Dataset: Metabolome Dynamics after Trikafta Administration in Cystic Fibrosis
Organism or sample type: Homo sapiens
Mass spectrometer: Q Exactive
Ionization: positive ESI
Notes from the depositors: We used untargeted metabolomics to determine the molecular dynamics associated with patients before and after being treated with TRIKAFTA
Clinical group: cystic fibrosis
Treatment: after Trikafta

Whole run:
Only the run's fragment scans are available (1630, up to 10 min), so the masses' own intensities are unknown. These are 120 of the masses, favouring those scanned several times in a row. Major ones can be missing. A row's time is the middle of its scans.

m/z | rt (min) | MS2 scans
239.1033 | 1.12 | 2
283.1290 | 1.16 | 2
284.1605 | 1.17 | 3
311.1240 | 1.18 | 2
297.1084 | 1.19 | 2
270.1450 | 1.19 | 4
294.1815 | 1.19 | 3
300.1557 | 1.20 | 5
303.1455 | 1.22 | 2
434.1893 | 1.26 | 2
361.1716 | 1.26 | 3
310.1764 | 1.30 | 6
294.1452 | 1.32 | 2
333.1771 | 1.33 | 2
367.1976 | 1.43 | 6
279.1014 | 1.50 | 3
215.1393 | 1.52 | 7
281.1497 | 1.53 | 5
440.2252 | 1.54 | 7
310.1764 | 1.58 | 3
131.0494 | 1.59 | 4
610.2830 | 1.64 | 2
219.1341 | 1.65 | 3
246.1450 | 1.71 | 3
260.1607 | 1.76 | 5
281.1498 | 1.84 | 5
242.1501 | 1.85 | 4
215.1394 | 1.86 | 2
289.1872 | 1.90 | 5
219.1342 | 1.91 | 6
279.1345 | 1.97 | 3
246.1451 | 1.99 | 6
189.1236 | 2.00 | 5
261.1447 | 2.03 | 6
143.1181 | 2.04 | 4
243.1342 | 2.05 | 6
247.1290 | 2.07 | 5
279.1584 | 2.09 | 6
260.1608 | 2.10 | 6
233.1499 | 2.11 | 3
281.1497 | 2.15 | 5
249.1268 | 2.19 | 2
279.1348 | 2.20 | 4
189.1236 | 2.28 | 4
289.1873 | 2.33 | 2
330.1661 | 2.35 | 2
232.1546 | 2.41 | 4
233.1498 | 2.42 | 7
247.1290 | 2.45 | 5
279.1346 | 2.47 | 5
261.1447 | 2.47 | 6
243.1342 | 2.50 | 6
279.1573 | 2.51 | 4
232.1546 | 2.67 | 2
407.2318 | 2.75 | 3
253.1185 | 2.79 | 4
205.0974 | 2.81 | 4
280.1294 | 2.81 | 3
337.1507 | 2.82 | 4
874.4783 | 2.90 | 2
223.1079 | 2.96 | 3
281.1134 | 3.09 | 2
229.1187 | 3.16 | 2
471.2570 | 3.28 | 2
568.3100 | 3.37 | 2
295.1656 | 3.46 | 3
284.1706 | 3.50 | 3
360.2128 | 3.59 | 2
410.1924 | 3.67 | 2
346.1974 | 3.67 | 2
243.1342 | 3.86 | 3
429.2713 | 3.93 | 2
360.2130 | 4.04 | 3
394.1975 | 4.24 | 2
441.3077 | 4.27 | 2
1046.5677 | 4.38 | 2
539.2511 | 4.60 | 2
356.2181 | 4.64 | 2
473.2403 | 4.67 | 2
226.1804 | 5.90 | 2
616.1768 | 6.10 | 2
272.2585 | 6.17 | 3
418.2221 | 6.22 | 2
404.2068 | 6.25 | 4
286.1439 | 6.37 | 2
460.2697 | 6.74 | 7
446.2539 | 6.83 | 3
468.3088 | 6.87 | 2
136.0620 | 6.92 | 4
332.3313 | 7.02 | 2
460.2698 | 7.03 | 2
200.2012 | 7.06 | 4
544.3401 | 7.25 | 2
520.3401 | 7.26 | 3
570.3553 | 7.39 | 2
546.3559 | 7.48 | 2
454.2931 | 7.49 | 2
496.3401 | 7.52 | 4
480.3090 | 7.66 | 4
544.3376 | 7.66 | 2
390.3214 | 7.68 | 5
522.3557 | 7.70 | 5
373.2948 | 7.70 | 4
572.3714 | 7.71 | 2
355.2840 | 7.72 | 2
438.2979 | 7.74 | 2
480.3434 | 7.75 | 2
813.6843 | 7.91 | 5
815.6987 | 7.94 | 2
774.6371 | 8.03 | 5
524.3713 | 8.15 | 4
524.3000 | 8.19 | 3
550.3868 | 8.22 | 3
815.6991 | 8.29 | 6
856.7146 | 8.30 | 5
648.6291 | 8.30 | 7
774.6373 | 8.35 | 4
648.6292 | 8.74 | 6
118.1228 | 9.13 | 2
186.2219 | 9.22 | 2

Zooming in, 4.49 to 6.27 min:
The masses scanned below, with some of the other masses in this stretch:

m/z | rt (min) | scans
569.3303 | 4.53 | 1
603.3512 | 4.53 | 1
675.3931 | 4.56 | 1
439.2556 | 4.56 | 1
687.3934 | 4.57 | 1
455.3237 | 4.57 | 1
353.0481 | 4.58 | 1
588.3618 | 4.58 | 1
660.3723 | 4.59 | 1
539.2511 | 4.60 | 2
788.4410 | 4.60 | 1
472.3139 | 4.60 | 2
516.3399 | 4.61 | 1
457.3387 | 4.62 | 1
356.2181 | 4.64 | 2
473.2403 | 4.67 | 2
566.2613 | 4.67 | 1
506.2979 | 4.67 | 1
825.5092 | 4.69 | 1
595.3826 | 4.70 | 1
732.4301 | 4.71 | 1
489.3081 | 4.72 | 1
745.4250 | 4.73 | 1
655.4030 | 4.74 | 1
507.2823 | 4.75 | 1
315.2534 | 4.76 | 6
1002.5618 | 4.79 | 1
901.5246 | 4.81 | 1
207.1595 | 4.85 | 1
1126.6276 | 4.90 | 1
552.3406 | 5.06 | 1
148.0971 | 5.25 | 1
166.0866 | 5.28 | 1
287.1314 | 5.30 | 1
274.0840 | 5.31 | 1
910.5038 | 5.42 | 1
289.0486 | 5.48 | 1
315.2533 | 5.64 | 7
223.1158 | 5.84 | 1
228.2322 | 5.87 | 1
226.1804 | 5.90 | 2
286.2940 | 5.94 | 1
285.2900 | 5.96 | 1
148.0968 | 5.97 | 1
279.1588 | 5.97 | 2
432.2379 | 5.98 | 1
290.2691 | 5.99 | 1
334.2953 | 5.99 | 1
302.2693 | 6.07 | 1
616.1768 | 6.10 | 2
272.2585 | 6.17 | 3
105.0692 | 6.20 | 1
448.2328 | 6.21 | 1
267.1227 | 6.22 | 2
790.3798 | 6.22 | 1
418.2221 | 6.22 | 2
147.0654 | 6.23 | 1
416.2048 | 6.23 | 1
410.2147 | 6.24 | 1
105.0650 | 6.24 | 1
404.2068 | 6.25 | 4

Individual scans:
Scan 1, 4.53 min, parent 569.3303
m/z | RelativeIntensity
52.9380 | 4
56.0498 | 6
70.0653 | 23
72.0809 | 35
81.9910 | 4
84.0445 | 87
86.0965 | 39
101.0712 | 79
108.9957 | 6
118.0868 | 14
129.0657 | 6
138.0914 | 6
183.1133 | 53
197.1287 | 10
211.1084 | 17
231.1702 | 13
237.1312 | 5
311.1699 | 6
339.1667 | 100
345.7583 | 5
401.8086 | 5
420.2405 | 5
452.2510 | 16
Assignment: C26H45N6O8+; most likely C26H44N6O8 as [M+H]+. No structure assigned. Likely class: Polypeptides.
Peaks:
- 452.2510 C21H34N5O6+
- 420.2405 C24H30N5O2+
- 339.1667 C15H23N4O5+
- 311.1699 C13H27O8+
- 237.1312 C6H17N6O4+
- 231.1702 C11H23N2O3+
- 211.1084 C10H15N2O3+
- 197.1287 C10H17N2O2+
- 183.1133 C9H15N2O2+
- 138.0914 C8H12NO+
- 129.0657 C5H9N2O2+
- 118.0868 C5H12NO2+
- 101.0712 C4H9N2O+
- 86.0965 C5H12N+
- 84.0445 C4H6NO+
- 72.0809 C4H10N+
- 70.0653 C4H8N+
- 56.0498 C3H6N+
Ranked candidates for C26H44N6O8 [M+H]+:
- CCC(C)C(NC(=O)C(CCC(N)=O)NC(=O)C(NC(=O)C1CCC(=O)N1)C(C)C)C(=O)NC(C(=O)O)C(C)C (in silico) (6%)
- CC(C)CC(NC(=O)C(CCC(N)=O)NC(=O)C(NC(=O)C1CCC(=O)N1)C(C)C)C(=O)NC(C(=O)O)C(C)C (in silico) (5%)
- something else (89%)

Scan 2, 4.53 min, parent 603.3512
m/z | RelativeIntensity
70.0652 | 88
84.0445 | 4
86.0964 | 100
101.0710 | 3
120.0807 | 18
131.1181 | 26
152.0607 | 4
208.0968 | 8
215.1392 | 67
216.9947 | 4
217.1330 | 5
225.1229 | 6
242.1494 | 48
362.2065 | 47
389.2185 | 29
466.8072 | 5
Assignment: The ion is C30H47N6O7+. This ion alone may not settle the call.
Peaks:
- 389.2185 C20H29N4O4+
- 362.2065 C19H28N3O4+
- 242.1494 C11H20N3O3+
- 225.1229 C11H17N2O3+
- 217.1330 C13H17N2O+
- 215.1392 C10H19N2O3+
- 208.0968 C11H14NO3+
- 131.1181 C6H15N2O+
- 120.0807 C8H10N+
- 86.0964 C5H12N+
- 70.0652 C4H8N+

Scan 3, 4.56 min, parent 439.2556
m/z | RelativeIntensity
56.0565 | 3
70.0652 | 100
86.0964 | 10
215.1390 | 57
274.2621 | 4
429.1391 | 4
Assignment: C21H35N4O6+; most likely C21H34N4O6 as [M+H]+. No structure assigned. Likely class: Polypeptides.
Peaks:
- 215.1390 C10H19N2O3+
- 86.0964 C5H12N+
- 70.0652 C4H8N+
Ranked candidates for C21H34N4O6 [M+H]+:
- CCC(C)C(NC(=O)C1CCC(=O)N1)C(=O)N1CCCC1C(=O)NC(C(=O)O)C(C)C (in silico) (7%)
- CC(C)CC(NC(=O)C1CCC(=O)N1)C(=O)N1CCCC1C(=O)NC(C(=O)O)C(C)C (in silico) (5%)
- something else (88%)

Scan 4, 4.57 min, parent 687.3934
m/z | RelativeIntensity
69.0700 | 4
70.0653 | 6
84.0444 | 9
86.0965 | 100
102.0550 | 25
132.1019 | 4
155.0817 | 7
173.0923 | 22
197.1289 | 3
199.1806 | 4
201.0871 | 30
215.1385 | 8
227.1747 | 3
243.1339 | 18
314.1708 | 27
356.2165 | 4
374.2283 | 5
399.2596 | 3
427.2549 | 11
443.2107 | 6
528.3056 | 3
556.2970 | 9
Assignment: C31H55N6O11+; most likely C31H54N6O11 as [M+H]+. No structure assigned. Likely class: Carboxylic acids and derivatives.
Peaks:
- 556.2970 C25H42N5O9+
- 374.2283 C17H32N3O6+
- 314.1708 C14H24N3O5+
- 243.1339 C11H19N2O4+
- 215.1385 C10H19N2O3+
- 201.0871 C8H13N2O4+
- 173.0923 C7H13N2O3+
- 155.0817 C7H11N2O2+
- 102.0550 C4H8NO2+
- 86.0965 C5H12N+
- 84.0444 C4H6NO+
- 70.0653 C4H8N+

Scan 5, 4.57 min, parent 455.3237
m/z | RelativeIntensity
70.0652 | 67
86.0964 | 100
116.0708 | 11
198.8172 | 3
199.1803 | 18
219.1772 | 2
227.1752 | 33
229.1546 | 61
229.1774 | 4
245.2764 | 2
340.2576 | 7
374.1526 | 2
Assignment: C23H43N4O5+; most likely C23H42N4O5 as [M+H]+. No structure assigned.
Peaks:
- 229.1546 C11H21N2O3+
- 227.1752 C12H23N2O2+
- 199.1803 C11H23N2O+
- 116.0708 C5H10NO2+
- 86.0964 C5H12N+
- 70.0652 C4H8N+

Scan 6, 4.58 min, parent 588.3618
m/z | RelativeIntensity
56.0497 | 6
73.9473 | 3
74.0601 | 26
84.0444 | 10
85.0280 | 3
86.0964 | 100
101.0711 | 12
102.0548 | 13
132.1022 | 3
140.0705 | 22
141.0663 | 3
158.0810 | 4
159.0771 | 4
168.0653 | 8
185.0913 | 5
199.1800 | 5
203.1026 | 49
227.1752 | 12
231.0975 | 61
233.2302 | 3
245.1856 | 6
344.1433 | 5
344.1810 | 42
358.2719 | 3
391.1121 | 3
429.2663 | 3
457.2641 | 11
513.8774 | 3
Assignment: C27H50N5O9+; most likely C27H49N5O9 as [M+H]+. No structure assigned.
Peaks:
- 344.1810 C15H26N3O6+
- 245.1856 C12H25N2O3+
- 231.0975 C9H15N2O5+
- 227.1752 C12H23N2O2+
- 203.1026 C8H15N2O4+
- 199.1800 C11H23N2O+
- 185.0913 C8H13N2O3+
- 168.0653 C8H10NO3+
- 140.0705 C7H10NO2+
- 102.0548 C4H8NO2+
- 101.0711 C4H9N2O+
- 86.0964 C5H12N+
- 84.0444 C4H6NO+
- 74.0601 C3H8NO+
- 56.0497 C3H6N+

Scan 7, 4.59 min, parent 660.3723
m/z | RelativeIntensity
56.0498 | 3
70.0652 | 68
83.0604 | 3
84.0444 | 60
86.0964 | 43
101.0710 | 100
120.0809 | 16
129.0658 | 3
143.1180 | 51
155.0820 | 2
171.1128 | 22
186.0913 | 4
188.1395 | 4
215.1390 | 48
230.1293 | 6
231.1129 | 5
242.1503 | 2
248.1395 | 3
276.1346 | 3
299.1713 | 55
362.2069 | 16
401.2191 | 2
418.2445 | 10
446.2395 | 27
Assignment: C32H50N7O8+; most likely C32H49N7O8 as [M+H]+. No structure assigned. Likely class: Polypeptides.
Peaks:
- 446.2395 C22H32N5O5+
- 362.2069 C19H28N3O4+
- 299.1713 C13H23N4O4+
- 231.1129 C13H15N2O2+
- 230.1293 C13H16N3O+
- 215.1390 C10H19N2O3+
- 188.1395 C8H18N3O2+
- 171.1128 C8H15N2O2+
- 143.1180 C7H15N2O+
- 120.0809 C8H10N+
- 101.0710 C4H9N2O+
- 86.0964 C5H12N+
- 84.0444 C4H6NO+
- 70.0652 C4H8N+
Ranked candidates for C32H49N7O8 [M+H]+:
- CC(C)CC(NC(=O)CN)C(=O)NC(CCC(N)=O)C(=O)NC(Cc1ccccc1)C(=O)N1CCCC1C(=O)NC(C(=O)O)C(C)C (in silico) (15%)
- something else (85%)

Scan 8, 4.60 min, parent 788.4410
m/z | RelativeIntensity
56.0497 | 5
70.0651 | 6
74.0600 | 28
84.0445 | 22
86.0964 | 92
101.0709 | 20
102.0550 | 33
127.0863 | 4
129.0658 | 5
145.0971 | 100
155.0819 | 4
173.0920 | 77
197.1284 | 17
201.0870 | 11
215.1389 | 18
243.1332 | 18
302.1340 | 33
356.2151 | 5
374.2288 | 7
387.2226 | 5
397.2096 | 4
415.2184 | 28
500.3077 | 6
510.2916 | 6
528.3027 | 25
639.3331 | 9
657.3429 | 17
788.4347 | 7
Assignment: C35H62N7O13+; most likely C35H61N7O13 as [M+H]+. No structure assigned.
Peaks:
- 788.4347 C35H62N7O13+ (precursor)
- 639.3331 C29H47N6O10+
- 387.2226 C16H35O10+
- 374.2288 C17H32N3O6+
- 302.1340 C12H20N3O6+
- 243.1332 C11H19N2O4+
- 215.1389 C10H19N2O3+
- 201.0870 C8H13N2O4+
- 197.1284 C10H17N2O2+
- 173.0920 C7H13N2O3+
- 155.0819 C7H11N2O2+
- 145.0971 C6H13N2O2+
- 129.0658 C5H9N2O2+
- 102.0550 C4H8NO2+
- 101.0709 C4H9N2O+
- 86.0964 C5H12N+
- 84.0445 C4H6NO+
- 74.0600 C3H8NO+
- 70.0651 C4H8N+
- 56.0497 C3H6N+

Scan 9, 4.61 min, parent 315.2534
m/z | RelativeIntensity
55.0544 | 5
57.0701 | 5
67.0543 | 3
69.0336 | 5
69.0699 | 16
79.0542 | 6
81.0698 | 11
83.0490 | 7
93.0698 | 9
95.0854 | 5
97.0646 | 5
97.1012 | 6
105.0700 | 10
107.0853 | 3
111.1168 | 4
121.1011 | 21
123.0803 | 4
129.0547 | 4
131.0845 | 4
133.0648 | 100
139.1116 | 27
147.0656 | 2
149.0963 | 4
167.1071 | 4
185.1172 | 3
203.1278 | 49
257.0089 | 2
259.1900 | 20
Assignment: Likely Dibutyl sebacate, CCCCOC(=O)CCCCCCCCC(=O)OCCCC (C18H34O4, [M+H]+). Likely class: Fatty Acyls.
Peaks:
- 259.1900 C14H27O4+
- 203.1278 C10H19O4+
- 167.1071 C10H15O2+
- 149.0963 C10H13O+
- 139.1116 C9H15O+
- 133.0648 C9H9O+
- 123.0803 C8H11O+
- 121.1011 C9H13+
- 105.0700 C8H9+
- 97.1012 C7H13+
- 97.0646 C6H9O+
- 95.0854 C7H11+
- 93.0698 C7H9+
- 83.0490 C5H7O+
- 81.0698 C6H9+
- 79.0542 C6H7+
- 69.0699 C5H9+
- 69.0336 C4H5O+
- 57.0701 C4H9+
- 55.0544 C4H7+
Ranked candidates for C18H34O4 [M+H]+:
- Dibutyl sebacate, CCCCOC(=O)CCCCCCCCC(=O)OCCCC (85%)
- something else (15%)

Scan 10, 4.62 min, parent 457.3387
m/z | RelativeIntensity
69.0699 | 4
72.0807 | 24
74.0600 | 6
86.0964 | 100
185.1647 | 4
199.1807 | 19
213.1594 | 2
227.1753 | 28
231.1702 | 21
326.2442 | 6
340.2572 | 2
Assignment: C23H45N4O5+; most likely C23H44N4O5 as [M+H]+. No structure assigned.
Peaks:
- 326.2442 C17H32N3O3+
- 231.1702 C11H23N2O3+
- 227.1753 C12H23N2O2+
- 199.1807 C11H23N2O+
- 86.0964 C5H12N+
- 74.0600 C3H8NO+
- 72.0807 C4H10N+
- 69.0699 C5H9+

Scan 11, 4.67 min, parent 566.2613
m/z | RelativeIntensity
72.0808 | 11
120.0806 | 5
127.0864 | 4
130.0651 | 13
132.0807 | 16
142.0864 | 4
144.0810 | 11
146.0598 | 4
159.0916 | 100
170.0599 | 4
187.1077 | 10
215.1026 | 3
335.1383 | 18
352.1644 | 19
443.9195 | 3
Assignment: C29H36N5O7+; most likely C29H35N5O7 as [M+H]+. No structure assigned. Likely class: Polypeptides.
Peaks:
- 335.1383 C20H19N2O3+
- 187.1077 C8H15N2O3+
- 170.0599 C11H8NO+
- 159.0916 C10H11N2+
- 144.0810 C10H10N+
- 132.0807 C9H10N+
- 130.0651 C9H8N+
- 127.0864 C6H11N2O+
- 120.0806 C8H10N+
- 72.0808 C4H10N+
Ranked candidates for C29H35N5O7 [M+H]+:
- CC(C)C(NC(=O)C(N)CC(=O)O)C(=O)NC(Cc1c[nH]c2ccccc12)C(=O)NC(Cc1ccccc1)C(=O)O (in silico) (13%)
- CC(C)C(N)C(=O)NC(CC(=O)O)C(=O)NC(Cc1c[nH]c2ccccc12)C(=O)NC(Cc1ccccc1)C(=O)O (in silico) (5%)
- something else (82%)

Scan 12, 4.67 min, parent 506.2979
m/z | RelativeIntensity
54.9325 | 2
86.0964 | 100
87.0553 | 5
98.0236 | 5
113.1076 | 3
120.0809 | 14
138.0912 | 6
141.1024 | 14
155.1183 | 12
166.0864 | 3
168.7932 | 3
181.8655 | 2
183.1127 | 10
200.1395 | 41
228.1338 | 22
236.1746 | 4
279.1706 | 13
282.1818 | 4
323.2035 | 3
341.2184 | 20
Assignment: C25H40N5O6+; most likely C25H39N5O6 as [M+H]+. No structure assigned.
Peaks:
- 341.2184 C16H29N4O4+
- 279.1706 C15H23N2O3+
- 228.1338 C10H18N3O3+
- 200.1395 C9H18N3O2+
- 183.1127 C9H15N2O2+
- 155.1183 C8H15N2O+
- 141.1024 C7H13N2O+
- 138.0912 C8H12NO+
- 120.0809 C8H10N+
- 98.0236 C4H4NO2+
- 87.0553 C3H7N2O+
- 86.0964 C5H12N+

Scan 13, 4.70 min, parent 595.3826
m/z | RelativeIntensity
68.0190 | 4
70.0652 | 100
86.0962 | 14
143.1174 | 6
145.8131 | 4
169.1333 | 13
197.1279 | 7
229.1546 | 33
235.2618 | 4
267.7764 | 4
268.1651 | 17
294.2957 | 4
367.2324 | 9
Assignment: C29H51N6O7+; most likely C29H50N6O7 as [M+H]+. No structure assigned.
Peaks:
- 268.1651 C13H22N3O3+
- 229.1546 C11H21N2O3+
- 197.1279 C10H17N2O2+
- 169.1333 C9H17N2O+
- 143.1174 C7H15N2O+
- 86.0962 C5H12N+
- 70.0652 C4H8N+

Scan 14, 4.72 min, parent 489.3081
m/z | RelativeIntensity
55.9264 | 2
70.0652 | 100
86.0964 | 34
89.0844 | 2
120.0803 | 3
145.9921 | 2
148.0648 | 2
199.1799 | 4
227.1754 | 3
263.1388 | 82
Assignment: The ion is C26H41N4O5+.
Peaks:
- 263.1388 C14H19N2O3+
- 86.0964 C5H12N+
- 70.0652 C4H8N+

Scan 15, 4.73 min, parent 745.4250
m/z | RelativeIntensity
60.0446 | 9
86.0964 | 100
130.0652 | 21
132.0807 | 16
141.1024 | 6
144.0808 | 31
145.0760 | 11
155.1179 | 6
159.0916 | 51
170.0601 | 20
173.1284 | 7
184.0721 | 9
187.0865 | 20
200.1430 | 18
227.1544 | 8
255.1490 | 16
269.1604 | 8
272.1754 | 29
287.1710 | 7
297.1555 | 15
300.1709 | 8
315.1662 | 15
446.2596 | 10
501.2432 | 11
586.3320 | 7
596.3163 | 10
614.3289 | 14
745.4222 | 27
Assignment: C36H57N8O9+; most likely C36H56N8O9 as [M+H]+. No structure assigned. Likely class: Polypeptides.
Peaks:
- 745.4222 C36H57N8O9+ (precursor)
- 614.3289 C30H44N7O7+
- 596.3163 C27H44N6O9+•
- 501.2432 C21H35N5O9+•
- 315.1662 C13H23N4O5+
- 300.1709 C17H22N3O2+
- 297.1555 C13H21N4O4+
- 287.1710 C12H23N4O4+
- 272.1754 C16H22N3O+
- 255.1490 C16H19N2O+
- 227.1544 C15H19N2+
- 200.1430 C14H18N+
- 187.0865 C11H11N2O+
- 173.1284 C8H17N2O2+
- 170.0601 C11H8NO+
- 159.0916 C10H11N2+
- 155.1179 C8H15N2O+
- 145.0760 C9H9N2+
- 144.0808 C10H10N+
- 141.1024 C7H13N2O+
- 132.0807 C9H10N+
- 130.0652 C9H8N+
- 86.0964 C5H12N+
- 60.0446 C2H6NO+

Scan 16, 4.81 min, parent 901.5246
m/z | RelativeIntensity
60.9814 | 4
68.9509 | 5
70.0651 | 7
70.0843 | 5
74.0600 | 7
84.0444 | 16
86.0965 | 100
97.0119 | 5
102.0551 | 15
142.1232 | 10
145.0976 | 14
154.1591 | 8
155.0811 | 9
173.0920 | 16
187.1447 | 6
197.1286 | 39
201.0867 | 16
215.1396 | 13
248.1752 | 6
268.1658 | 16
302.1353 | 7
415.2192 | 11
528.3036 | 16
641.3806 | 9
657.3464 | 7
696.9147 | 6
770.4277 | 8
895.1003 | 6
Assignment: Fragments with one fitting formula: 173.0920 C7H13N2O3+, 155.0811 C7H11N2O2+, 154.1591 C10H20N+, 145.0976 C6H13N2O2+, 102.0551 C4H8NO2+, 86.0965 C5H12N+, 84.0444 C4H6NO+, 74.0600 C3H8NO+, 70.0651 C4H8N+. No confident formula. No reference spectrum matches.

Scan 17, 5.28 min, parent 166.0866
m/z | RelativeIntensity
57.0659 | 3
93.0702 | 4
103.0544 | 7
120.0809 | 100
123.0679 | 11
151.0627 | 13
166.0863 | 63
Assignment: [M+H]+ of C9H11NO2; best candidate, uncertain: Phenylalanine, NC(Cc1ccccc1)C(=O)O.
Peaks:
- 166.0863 C9H12NO2+ (precursor)
- 151.0627 C8H9NO2+•
- 123.0679 C7H9NO+•
- 120.0809 C8H10N+
- 103.0544 C8H7+
- 93.0702 C7H9+
Ranked candidates for C9H11NO2 [M+H]+:
- Phenylalanine, NC(Cc1ccccc1)C(=O)O (69%)
- something else (31%)

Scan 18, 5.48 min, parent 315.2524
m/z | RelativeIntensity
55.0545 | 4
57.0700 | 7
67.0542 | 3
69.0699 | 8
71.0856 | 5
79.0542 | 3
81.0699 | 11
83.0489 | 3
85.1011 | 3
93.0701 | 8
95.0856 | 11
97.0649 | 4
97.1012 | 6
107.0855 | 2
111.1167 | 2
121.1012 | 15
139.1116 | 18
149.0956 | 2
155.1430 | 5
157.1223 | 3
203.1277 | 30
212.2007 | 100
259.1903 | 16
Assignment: Likely Dibutyl sebacate, CCCCOC(=O)CCCCCCCCC(=O)OCCCC (C18H34O4, [M+H]+). Likely class: Fatty Acyls.
Peaks:
- 259.1903 C14H27O4+
- 203.1277 C10H19O4+
- 155.1430 C10H19O+
- 139.1116 C9H15O+
- 121.1012 C9H13+
- 97.1012 C7H13+
- 97.0649 C6H9O+
- 95.0856 C7H11+
- 93.0701 C7H9+
- 81.0699 C6H9+
- 71.0856 C5H11+
- 69.0699 C5H9+
- 57.0700 C4H9+
Ranked candidates for C18H34O4 [M+H]+:
- Dibutyl sebacate, CCCCOC(=O)CCCCCCCCC(=O)OCCCC (84%)
- something else (16%)

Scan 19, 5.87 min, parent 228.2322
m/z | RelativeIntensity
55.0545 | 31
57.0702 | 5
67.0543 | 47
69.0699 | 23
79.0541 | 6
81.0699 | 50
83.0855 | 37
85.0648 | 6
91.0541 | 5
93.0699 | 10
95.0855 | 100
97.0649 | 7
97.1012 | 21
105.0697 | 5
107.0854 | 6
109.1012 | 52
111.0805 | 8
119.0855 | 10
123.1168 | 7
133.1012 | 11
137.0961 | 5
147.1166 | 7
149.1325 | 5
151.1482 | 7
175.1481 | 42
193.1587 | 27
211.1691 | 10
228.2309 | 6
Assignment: The ion is C14H30NO+.
Peaks:
- 228.2309 C14H30NO+ (precursor)
- 151.1482 C11H19+
- 123.1168 C9H15+
- 111.0805 C7H11O+
- 109.1012 C8H13+
- 107.0854 C8H11+
- 97.1012 C7H13+
- 97.0649 C6H9O+
- 95.0855 C7H11+
- 93.0699 C7H9+
- 85.0648 C5H9O+
- 83.0855 C6H11+
- 81.0699 C6H9+
- 79.0541 C6H7+
- 69.0699 C5H9+
- 67.0543 C5H7+
- 57.0702 C4H9+
- 55.0545 C4H7+

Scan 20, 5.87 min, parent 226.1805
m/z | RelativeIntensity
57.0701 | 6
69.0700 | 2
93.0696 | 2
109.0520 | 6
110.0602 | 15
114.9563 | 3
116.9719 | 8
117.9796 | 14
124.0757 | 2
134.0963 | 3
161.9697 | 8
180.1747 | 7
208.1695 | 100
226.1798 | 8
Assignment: C13H24NO2+; most likely C13H23NO2 as [M+H]+. No structure assigned.
Peaks:
- 226.1798 C13H24NO2+ (precursor)
- 208.1695 C13H22NO+
- 180.1747 C12H22N+
- 110.0602 C6H8NO+
- 57.0701 C4H9+

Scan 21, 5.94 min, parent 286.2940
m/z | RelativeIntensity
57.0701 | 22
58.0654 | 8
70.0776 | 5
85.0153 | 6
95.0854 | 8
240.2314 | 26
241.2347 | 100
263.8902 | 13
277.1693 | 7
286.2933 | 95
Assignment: Tentative composition C17H37N2O+. The selected precursor is its M+1 isotope peak.

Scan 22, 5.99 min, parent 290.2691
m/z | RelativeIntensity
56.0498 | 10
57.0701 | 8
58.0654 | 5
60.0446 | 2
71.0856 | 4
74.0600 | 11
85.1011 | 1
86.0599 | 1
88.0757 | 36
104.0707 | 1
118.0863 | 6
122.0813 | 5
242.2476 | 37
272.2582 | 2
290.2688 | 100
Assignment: The ion is C16H36NO3+. Likely class: Organonitrogen compounds.
Peaks:
- 290.2688 C16H36NO3+ (precursor)
- 272.2582 C16H34NO2+
- 242.2476 C15H32NO+
- 122.0813 C4H12NO3+
- 118.0863 C5H12NO2+
- 88.0757 C4H10NO+
- 74.0600 C3H8NO+
- 71.0856 C5H11+
- 60.0446 C2H6NO+
- 58.0654 C3H8N+
- 57.0701 C4H9+
- 56.0498 C3H6N+

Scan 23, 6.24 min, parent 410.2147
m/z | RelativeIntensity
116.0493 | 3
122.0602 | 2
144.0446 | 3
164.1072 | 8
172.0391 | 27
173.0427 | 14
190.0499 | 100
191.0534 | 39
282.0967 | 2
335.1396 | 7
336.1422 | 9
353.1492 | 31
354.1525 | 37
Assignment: Precursor loses C4H8 to 354.1525. Fragments with one fitting formula: 164.1072 C10H14NO+. No confident formula. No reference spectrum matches.

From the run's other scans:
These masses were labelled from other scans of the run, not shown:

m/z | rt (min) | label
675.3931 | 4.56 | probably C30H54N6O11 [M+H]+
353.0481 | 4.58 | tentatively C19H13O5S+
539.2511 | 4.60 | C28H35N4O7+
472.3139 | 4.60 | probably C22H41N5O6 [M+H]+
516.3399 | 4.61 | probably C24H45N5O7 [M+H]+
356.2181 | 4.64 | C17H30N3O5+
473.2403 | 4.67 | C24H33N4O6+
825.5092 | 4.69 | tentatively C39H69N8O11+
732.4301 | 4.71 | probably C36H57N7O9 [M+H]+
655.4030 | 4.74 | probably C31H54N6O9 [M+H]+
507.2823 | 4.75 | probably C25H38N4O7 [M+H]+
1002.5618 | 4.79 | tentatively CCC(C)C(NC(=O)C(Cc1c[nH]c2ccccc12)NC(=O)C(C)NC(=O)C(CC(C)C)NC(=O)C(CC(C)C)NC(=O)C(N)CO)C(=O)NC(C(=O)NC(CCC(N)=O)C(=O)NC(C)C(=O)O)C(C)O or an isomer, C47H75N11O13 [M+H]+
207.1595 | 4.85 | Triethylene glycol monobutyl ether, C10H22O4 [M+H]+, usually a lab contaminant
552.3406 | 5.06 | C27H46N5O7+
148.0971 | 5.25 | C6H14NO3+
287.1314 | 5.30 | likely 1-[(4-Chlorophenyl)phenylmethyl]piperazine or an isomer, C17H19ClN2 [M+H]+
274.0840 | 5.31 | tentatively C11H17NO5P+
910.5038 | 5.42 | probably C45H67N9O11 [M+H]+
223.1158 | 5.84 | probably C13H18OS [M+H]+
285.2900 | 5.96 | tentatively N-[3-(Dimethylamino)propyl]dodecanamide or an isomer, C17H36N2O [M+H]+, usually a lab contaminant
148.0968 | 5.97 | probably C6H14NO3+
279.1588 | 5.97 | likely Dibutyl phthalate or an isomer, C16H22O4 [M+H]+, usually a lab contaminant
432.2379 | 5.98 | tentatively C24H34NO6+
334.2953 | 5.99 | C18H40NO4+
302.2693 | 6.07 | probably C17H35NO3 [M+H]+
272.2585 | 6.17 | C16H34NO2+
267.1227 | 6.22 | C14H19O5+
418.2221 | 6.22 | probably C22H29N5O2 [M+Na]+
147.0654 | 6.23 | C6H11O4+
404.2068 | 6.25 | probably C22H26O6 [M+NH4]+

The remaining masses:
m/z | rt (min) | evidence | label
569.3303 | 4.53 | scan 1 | probably C26H44N6O8 [M+H]+
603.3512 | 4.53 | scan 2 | probably C30H47N6O7+
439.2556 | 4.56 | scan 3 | probably C21H34N4O6 [M+H]+
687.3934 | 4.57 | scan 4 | probably C31H54N6O11 [M+H]+
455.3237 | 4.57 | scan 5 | probably C23H42N4O5 [M+H]+
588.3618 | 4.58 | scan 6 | probably C27H49N5O9 [M+H]+
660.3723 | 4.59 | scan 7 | probably C32H49N7O8 [M+H]+
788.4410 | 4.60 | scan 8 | probably C35H61N7O13 [M+H]+
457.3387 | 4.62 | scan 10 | probably C23H44N4O5 [M+H]+
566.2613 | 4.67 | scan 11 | probably C29H35N5O7 [M+H]+
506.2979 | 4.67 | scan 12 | probably C25H39N5O6 [M+H]+
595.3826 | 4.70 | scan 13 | probably C29H50N6O7 [M+H]+
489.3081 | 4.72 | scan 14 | C26H41N4O5+
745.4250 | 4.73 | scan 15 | probably C36H56N8O9 [M+H]+
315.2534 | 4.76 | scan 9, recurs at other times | likely Dibutyl sebacate, C18H34O4 [M+H]+, usually a lab contaminant (perhaps background, or a peak's tail)
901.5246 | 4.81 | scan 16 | unknown
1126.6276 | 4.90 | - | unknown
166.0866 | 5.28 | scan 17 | tentatively Phenylalanine, C9H11NO2 [M+H]+
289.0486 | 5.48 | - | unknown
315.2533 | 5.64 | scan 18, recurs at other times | likely Dibutyl sebacate, C18H34O4 [M+H]+, usually a lab contaminant (perhaps background, or a peak's tail)
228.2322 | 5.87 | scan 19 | C14H30NO+
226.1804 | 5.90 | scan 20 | probably C13H23NO2 [M+H]+
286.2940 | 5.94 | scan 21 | perhaps an isotope peak of C17H37N2O+
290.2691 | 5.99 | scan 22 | C16H36NO3+
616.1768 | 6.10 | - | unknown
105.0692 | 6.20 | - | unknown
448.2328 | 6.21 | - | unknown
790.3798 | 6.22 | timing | probably [2M+NH4]+ of the molecule that gives 404.2068 (C22H26O6)
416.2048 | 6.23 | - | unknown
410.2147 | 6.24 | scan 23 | unknown
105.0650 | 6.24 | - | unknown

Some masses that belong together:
- At 6.25 min, 2 masses probably come from one molecule, C22H26O6: 404.2068 [M+NH4]+ and 790.3798 [2M+NH4]+.